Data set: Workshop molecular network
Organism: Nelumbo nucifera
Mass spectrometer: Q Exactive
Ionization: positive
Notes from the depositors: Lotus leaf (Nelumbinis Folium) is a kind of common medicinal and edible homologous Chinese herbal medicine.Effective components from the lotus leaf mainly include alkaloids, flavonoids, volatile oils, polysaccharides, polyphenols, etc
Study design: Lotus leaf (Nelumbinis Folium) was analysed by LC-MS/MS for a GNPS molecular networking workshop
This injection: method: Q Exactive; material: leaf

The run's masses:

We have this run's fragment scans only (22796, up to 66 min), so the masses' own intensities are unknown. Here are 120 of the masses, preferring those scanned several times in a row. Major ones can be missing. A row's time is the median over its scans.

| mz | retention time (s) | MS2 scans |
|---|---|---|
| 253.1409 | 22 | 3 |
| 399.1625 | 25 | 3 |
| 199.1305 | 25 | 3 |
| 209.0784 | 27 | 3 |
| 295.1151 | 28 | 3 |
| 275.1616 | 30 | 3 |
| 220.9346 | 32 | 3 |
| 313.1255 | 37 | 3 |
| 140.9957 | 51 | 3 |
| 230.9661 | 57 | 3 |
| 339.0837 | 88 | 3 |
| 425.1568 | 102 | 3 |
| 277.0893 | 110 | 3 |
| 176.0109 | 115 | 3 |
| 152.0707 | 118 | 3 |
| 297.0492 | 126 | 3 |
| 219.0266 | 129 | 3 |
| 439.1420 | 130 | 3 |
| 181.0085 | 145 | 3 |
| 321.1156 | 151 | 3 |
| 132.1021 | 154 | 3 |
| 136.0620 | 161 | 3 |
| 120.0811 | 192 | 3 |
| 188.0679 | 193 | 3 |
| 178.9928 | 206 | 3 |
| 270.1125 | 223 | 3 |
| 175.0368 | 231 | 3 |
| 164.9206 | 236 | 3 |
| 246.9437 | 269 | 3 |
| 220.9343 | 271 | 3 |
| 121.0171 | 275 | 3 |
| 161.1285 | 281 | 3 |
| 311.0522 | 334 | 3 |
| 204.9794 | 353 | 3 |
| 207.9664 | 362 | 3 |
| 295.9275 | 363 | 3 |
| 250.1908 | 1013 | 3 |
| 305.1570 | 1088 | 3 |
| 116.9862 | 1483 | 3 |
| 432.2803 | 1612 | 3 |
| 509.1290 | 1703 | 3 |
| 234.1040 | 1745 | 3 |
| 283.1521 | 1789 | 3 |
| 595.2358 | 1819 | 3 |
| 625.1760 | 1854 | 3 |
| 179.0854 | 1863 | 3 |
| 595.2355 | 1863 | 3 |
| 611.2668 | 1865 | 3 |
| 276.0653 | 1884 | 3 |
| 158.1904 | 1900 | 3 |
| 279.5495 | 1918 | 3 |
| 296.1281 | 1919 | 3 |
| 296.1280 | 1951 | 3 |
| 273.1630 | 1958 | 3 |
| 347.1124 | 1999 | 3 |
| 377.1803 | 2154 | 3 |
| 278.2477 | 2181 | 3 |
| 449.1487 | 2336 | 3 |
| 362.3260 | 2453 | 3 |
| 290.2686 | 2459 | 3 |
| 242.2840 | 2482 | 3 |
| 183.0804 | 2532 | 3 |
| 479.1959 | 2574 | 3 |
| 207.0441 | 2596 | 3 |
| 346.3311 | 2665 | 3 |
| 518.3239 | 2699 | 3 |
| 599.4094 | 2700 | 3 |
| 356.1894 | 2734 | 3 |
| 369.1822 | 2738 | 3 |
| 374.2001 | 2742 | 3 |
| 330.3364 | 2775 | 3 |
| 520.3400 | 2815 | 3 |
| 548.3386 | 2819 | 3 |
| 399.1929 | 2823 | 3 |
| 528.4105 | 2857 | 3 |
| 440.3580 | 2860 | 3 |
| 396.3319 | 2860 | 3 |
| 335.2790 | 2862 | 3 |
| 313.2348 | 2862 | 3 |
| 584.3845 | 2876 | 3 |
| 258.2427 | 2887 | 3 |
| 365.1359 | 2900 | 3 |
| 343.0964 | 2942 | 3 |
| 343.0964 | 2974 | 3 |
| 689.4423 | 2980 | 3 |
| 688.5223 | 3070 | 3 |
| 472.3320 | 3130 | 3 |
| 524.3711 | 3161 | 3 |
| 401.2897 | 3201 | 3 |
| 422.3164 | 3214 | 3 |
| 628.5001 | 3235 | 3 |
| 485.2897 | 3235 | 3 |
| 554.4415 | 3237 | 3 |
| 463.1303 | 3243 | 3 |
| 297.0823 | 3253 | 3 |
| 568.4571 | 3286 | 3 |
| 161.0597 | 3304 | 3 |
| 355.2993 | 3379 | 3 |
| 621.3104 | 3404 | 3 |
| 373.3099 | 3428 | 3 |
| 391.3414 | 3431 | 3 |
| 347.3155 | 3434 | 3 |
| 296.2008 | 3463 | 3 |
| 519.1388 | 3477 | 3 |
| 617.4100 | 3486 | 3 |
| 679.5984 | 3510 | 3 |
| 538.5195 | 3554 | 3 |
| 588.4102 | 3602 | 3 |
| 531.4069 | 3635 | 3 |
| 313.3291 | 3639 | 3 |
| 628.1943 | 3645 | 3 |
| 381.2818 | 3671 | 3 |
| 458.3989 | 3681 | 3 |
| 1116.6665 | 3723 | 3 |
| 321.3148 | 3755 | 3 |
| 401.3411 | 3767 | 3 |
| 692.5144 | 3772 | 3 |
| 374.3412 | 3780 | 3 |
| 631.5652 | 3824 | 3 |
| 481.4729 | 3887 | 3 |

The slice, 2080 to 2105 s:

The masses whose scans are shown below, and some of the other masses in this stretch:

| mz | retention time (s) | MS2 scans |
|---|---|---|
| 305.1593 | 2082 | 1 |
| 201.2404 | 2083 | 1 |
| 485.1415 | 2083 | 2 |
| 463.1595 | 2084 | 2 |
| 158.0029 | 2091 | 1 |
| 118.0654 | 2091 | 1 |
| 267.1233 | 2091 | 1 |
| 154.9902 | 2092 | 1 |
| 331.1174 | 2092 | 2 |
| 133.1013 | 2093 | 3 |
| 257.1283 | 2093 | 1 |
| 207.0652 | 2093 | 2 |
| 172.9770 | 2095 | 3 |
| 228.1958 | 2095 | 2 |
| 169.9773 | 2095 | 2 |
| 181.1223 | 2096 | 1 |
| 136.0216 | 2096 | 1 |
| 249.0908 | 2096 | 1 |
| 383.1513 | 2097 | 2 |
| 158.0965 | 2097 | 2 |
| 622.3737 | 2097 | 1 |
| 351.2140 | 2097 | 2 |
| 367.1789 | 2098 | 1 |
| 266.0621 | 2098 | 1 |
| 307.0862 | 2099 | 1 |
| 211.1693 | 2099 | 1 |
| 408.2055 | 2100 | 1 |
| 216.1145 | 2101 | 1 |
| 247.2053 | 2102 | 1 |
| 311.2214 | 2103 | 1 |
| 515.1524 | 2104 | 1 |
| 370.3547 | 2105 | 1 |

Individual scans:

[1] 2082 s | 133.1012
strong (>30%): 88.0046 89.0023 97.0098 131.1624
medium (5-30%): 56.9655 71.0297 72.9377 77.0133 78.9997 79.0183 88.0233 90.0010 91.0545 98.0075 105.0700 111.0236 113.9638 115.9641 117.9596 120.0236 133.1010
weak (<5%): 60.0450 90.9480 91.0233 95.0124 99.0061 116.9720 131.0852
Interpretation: Ion formula probably C10H13+. Possibly formed in the source. Some main peaks are unassigned, so the spectrum may be mixed.

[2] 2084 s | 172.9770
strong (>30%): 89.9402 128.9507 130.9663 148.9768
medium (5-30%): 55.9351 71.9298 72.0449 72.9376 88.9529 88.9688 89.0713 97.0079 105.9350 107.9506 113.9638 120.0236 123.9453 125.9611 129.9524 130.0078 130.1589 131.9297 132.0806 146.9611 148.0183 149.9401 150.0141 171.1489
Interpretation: Likely inorganic or metal-containing ion.

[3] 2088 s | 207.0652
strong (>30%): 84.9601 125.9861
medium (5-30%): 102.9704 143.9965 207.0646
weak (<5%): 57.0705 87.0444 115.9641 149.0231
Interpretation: Reads as calcium adduct ion (CaC5H15N2O4+).

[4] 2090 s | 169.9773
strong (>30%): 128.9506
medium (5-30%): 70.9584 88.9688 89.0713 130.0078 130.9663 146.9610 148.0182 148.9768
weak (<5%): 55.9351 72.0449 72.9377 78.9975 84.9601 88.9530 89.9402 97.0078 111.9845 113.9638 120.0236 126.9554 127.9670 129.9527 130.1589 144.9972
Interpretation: Likely inorganic or metal-containing ion.

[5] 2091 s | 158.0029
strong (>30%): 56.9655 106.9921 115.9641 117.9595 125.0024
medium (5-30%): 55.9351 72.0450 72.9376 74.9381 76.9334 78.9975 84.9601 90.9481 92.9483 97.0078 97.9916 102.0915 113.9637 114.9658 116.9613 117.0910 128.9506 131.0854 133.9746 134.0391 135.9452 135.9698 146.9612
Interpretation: Likely inorganic or metal-containing ion.

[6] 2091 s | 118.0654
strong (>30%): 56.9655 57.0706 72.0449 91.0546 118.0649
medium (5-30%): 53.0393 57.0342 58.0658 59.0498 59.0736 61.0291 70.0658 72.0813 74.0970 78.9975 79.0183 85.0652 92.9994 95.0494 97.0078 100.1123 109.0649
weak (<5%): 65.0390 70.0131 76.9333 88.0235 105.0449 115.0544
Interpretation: Composition C8H8N+; not identified further.

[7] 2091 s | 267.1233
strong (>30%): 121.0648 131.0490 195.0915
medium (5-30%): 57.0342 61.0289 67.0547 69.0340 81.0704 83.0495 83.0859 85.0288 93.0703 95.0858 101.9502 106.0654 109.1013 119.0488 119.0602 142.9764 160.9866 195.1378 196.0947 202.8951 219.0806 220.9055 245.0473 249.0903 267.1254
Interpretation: Tentative formulas, best first: C15H15N4O+, score 0.66. Top candidate: [M+H]+ of C15H14N4O. Assuming C15H15N4O+: fragments: 195.0915 C13H11N2+, 131.0490 C9H7O+, 121.0648 C8H9O+, 119.0602 C7H7N2+, 119.0488 C8H7O+, 106.0654 C7H8N+, 95.0858 C7H11+, 93.0703 C7H9+, 83.0495 C5H7O+, 81.0704 C6H9+, 69.0340 C4H5O+, 67.0547 C5H7+, 57.0342 C3H5O+.

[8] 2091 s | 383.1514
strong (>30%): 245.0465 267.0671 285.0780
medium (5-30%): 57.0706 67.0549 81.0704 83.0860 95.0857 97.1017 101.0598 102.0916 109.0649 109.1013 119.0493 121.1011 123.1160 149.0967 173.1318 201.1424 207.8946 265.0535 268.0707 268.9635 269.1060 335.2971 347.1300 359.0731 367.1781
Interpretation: Losses from the precursor: 2 H2O to 347.1300. Low-mass fragments fit 149.0967 C10H13O+, 121.1011 C9H13+, 109.1013 C8H13+, 109.0649 C7H9O+, 102.0916 C5H12NO+, 101.0598 C5H9O2+, 97.1017 C7H13+, 95.0857 C7H11+, 83.0860 C6H11+, 81.0704 C6H9+.

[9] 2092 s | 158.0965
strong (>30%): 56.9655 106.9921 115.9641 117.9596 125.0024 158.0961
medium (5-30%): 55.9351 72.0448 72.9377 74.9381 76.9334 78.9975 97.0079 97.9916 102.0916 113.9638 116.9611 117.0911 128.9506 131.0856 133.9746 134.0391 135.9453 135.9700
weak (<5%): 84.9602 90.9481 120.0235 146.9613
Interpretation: Low-mass fragments fit 131.0856 C10H11+.

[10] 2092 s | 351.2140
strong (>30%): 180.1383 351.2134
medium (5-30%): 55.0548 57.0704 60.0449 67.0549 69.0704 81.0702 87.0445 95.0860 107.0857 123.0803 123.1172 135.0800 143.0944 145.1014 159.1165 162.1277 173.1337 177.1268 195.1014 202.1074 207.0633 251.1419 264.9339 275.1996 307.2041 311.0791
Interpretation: Ion formula probably C18H32NaO5+. The call may need more than this one scan.
Annotated peaks: 55.0548 C4H7+ | 57.0704 C4H9+ | 67.0549 C5H7+ | 69.0704 C5H9+ | 81.0702 C6H9+ | 87.0445 C4H7O2+ | 95.0860 C7H11+ | 107.0857 C8H11+ | 123.0803 C8H11O+ | 123.1172 C9H15+ | 135.0800 C9H11O+ | 145.1014 C11H13+ | 159.1165 C12H15+ | 177.1268 C12H17O+ | 195.1014 C11H15O3+ | 207.0633 C9H12NaO4+ | 351.2134 C18H32NaO5+ (precursor)

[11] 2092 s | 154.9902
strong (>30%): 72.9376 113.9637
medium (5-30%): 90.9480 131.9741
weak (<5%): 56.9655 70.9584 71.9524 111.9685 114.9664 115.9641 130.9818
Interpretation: Likely inorganic or metal-containing ion.

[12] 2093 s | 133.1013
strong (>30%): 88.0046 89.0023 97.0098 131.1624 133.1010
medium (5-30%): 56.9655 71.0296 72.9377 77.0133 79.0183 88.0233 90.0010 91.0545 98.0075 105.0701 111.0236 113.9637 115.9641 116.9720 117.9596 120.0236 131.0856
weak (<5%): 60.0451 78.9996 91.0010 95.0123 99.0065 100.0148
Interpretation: Ion formula probably C10H13+. Possibly formed in the source. Some main peaks are unassigned, so the spectrum may be mixed.

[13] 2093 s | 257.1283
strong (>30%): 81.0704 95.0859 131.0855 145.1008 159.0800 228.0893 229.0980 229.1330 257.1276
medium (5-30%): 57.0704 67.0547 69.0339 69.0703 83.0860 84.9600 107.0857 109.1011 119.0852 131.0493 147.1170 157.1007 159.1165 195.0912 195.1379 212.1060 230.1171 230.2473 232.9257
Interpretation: Ion formula probably C15H17N2O2+.
Annotated peaks: 57.0704 C4H9+ | 67.0547 C5H7+ | 69.0339 C4H5O+ | 69.0703 C5H9+ | 81.0704 C6H9+ | 83.0860 C6H11+ | 95.0859 C7H11+ | 107.0857 C8H11+ | 109.1011 C8H13+ | 119.0852 C9H11+ | 131.0493 C9H7O+ | 131.0855 C10H11+ | 145.1008 C11H13+ | 147.1170 C11H15+ | 157.1007 C12H13+ | 159.0800 C11H11O+ | 159.1165 C12H15+ | 195.0912 C13H11N2+ | 228.0893 C13H12N2O2+• | 229.0980 C13H13N2O2+ | 229.1330 C14H17N2O+ | 230.1171 C14H16NO2+ | 257.1276 C15H17N2O2+ (precursor)

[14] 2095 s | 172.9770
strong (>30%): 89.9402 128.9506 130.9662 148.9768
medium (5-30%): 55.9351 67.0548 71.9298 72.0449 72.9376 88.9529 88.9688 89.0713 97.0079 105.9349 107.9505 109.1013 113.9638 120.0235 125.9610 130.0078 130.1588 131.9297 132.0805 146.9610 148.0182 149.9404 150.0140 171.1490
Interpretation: Likely inorganic or metal-containing ion.

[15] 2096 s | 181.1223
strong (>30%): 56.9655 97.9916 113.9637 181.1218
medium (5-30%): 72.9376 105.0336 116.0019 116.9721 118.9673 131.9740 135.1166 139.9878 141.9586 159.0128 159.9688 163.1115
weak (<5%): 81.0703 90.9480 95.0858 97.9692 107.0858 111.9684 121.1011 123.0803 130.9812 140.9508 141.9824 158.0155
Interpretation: Ion formula probably C11H17O2+. The call may need more than this one scan. Some main peaks are unassigned, so the spectrum may be mixed.

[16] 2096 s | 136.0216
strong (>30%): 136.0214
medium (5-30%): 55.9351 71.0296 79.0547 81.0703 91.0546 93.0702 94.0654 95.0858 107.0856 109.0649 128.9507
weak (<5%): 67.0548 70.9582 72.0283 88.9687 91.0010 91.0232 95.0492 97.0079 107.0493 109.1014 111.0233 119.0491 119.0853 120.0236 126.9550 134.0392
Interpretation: Losses from the precursor: CH3NO to 91.0010.

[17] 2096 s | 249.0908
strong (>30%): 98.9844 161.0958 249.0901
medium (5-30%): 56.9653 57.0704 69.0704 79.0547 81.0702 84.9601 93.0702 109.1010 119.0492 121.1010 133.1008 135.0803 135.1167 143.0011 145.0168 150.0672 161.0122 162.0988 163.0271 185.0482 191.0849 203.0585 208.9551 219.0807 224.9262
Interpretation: Ion formula probably C17H13O2+. The call may need more than this one scan.

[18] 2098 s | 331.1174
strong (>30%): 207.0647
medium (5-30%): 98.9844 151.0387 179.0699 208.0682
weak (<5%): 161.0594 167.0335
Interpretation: Likely formula C18H18O6 ([M+H]+, ion C18H19O6+).
Structure candidates for C18H18O6 [M+H]+, most likely first: 1,4-bis(2-hydroxy-4-methoxyphenyl)butane-1,4-dione, COc1ccc(C(=O)CCC(=O)c2ccc(OC)cc2O)c(O)c1 25% | other 75%
Annotated peaks: 151.0387 C8H7O3+ | 179.0699 C10H11O3+ | 207.0647 C11H11O4+

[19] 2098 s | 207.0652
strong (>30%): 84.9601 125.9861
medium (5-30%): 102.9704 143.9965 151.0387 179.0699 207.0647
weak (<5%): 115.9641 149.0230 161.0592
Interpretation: Reads as calcium adduct ion (CaC5H15N2O4+).

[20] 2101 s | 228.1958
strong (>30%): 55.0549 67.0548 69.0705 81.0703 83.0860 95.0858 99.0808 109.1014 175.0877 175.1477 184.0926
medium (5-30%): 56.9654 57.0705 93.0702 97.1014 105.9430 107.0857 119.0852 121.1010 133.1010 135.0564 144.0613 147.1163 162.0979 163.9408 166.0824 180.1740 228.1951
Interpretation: Likely formula C13H22O2 ([M+NH4]+, ion C13H26NO2+).
Annotated peaks: 55.0549 C4H7+ | 57.0705 C4H9+ | 67.0548 C5H7+ | 69.0705 C5H9+ | 81.0703 C6H9+ | 83.0860 C6H11+ | 93.0702 C7H9+ | 95.0858 C7H11+ | 97.1014 C7H13+ | 99.0808 C6H11O+ | 107.0857 C8H11+ | 109.1014 C8H13+ | 119.0852 C9H11+ | 121.1010 C9H13+ | 133.1010 C10H13+ | 147.1163 C11H15+ | 175.1477 C13H19+ | 180.1740 C12H22N+ | 228.1951 C13H26NO2+ (precursor)

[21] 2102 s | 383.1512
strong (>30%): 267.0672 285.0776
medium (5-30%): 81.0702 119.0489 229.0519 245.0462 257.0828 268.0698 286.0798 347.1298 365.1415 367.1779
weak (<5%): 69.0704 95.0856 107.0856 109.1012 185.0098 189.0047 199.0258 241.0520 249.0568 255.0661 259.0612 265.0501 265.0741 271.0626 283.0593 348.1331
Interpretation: Losses from the precursor: 2 H2O to 347.1298. Low-mass fragments fit 119.0489 C8H7O+, 81.0702 C6H9+.

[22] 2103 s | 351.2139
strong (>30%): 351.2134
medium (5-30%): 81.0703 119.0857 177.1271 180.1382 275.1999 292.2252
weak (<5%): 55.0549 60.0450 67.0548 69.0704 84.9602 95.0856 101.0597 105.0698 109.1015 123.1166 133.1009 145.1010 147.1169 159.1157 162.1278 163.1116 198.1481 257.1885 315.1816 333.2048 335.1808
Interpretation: Likely formula C18H32O5 ([M+Na]+, ion C18H32NaO5+). This ion alone may not settle the call.
Annotated peaks: 55.0549 C4H7+ | 67.0548 C5H7+ | 69.0704 C5H9+ | 81.0703 C6H9+ | 95.0856 C7H11+ | 101.0597 C5H9O2+ | 105.0698 C8H9+ | 109.1015 C8H13+ | 119.0857 C9H11+ | 123.1166 C9H15+ | 133.1009 C10H13+ | 145.1010 C11H13+ | 147.1169 C11H15+ | 163.1116 C11H15O+ | 177.1271 C12H17O+ | 257.1885 C16H26NaO+ | 275.1999 C18H27O2+ | 333.2048 C18H30NaO4+ | 351.2134 C18H32NaO5+ (precursor)

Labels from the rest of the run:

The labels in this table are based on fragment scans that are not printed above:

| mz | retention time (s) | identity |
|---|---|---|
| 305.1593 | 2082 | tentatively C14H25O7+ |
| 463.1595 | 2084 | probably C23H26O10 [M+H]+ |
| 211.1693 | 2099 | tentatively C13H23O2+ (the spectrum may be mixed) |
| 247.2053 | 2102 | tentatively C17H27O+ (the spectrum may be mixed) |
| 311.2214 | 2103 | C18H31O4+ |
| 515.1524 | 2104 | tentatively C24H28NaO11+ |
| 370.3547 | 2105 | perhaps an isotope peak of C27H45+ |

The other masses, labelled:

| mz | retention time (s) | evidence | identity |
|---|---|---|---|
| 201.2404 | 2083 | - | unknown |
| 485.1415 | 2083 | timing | probably [M+Na]+ of the molecule that gives 463.1595 (C23H26O10) |
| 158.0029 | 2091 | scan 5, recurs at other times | probably an inorganic or metal-containing ion (perhaps background, or a peak's tail) |
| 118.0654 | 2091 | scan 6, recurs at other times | probably C8H8N+ (perhaps background, or a peak's tail) |
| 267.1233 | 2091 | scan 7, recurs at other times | unknown (perhaps background, or a peak's tail) |
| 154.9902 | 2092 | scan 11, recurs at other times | probably an inorganic or metal-containing ion (perhaps background, or a peak's tail) |
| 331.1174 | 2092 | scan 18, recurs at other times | probably C18H18O6 [M+H]+ (perhaps background, or a peak's tail) |
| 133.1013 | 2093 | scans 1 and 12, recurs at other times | tentatively C10H13+ (the spectrum may be mixed) (perhaps background, or a peak's tail) |
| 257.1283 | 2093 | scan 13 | tentatively C15H17N2O2+ |
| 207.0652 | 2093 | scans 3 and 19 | probably a calcium adduct ion |
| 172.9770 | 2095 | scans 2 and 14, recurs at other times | probably an inorganic or metal-containing ion (perhaps background, or a peak's tail) |
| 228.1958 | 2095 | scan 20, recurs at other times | probably C13H22O2 [M+NH4]+ (perhaps background, or a peak's tail) |
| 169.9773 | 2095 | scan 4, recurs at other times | probably an inorganic or metal-containing ion (perhaps background, or a peak's tail) |
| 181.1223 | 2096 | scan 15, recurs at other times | tentatively C11H17O2+ (the spectrum may be mixed) (perhaps background, or a peak's tail) |
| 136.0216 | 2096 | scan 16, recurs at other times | unknown (perhaps background, or a peak's tail) |
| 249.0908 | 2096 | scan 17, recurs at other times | tentatively C17H13O2+ (perhaps background, or a peak's tail) |
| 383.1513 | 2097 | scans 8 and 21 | unknown |
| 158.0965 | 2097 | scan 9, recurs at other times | unknown (perhaps background, or a peak's tail) |
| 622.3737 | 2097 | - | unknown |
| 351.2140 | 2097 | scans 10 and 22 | probably C18H32O5 [M+Na]+ |
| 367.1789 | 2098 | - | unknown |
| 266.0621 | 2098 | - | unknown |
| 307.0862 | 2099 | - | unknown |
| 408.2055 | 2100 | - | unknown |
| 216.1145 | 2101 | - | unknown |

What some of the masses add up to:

- At 2084 s, 2 masses probably come from one molecule, C23H26O10: 463.1595 [M+H]+ and 485.1415 [M+Na]+.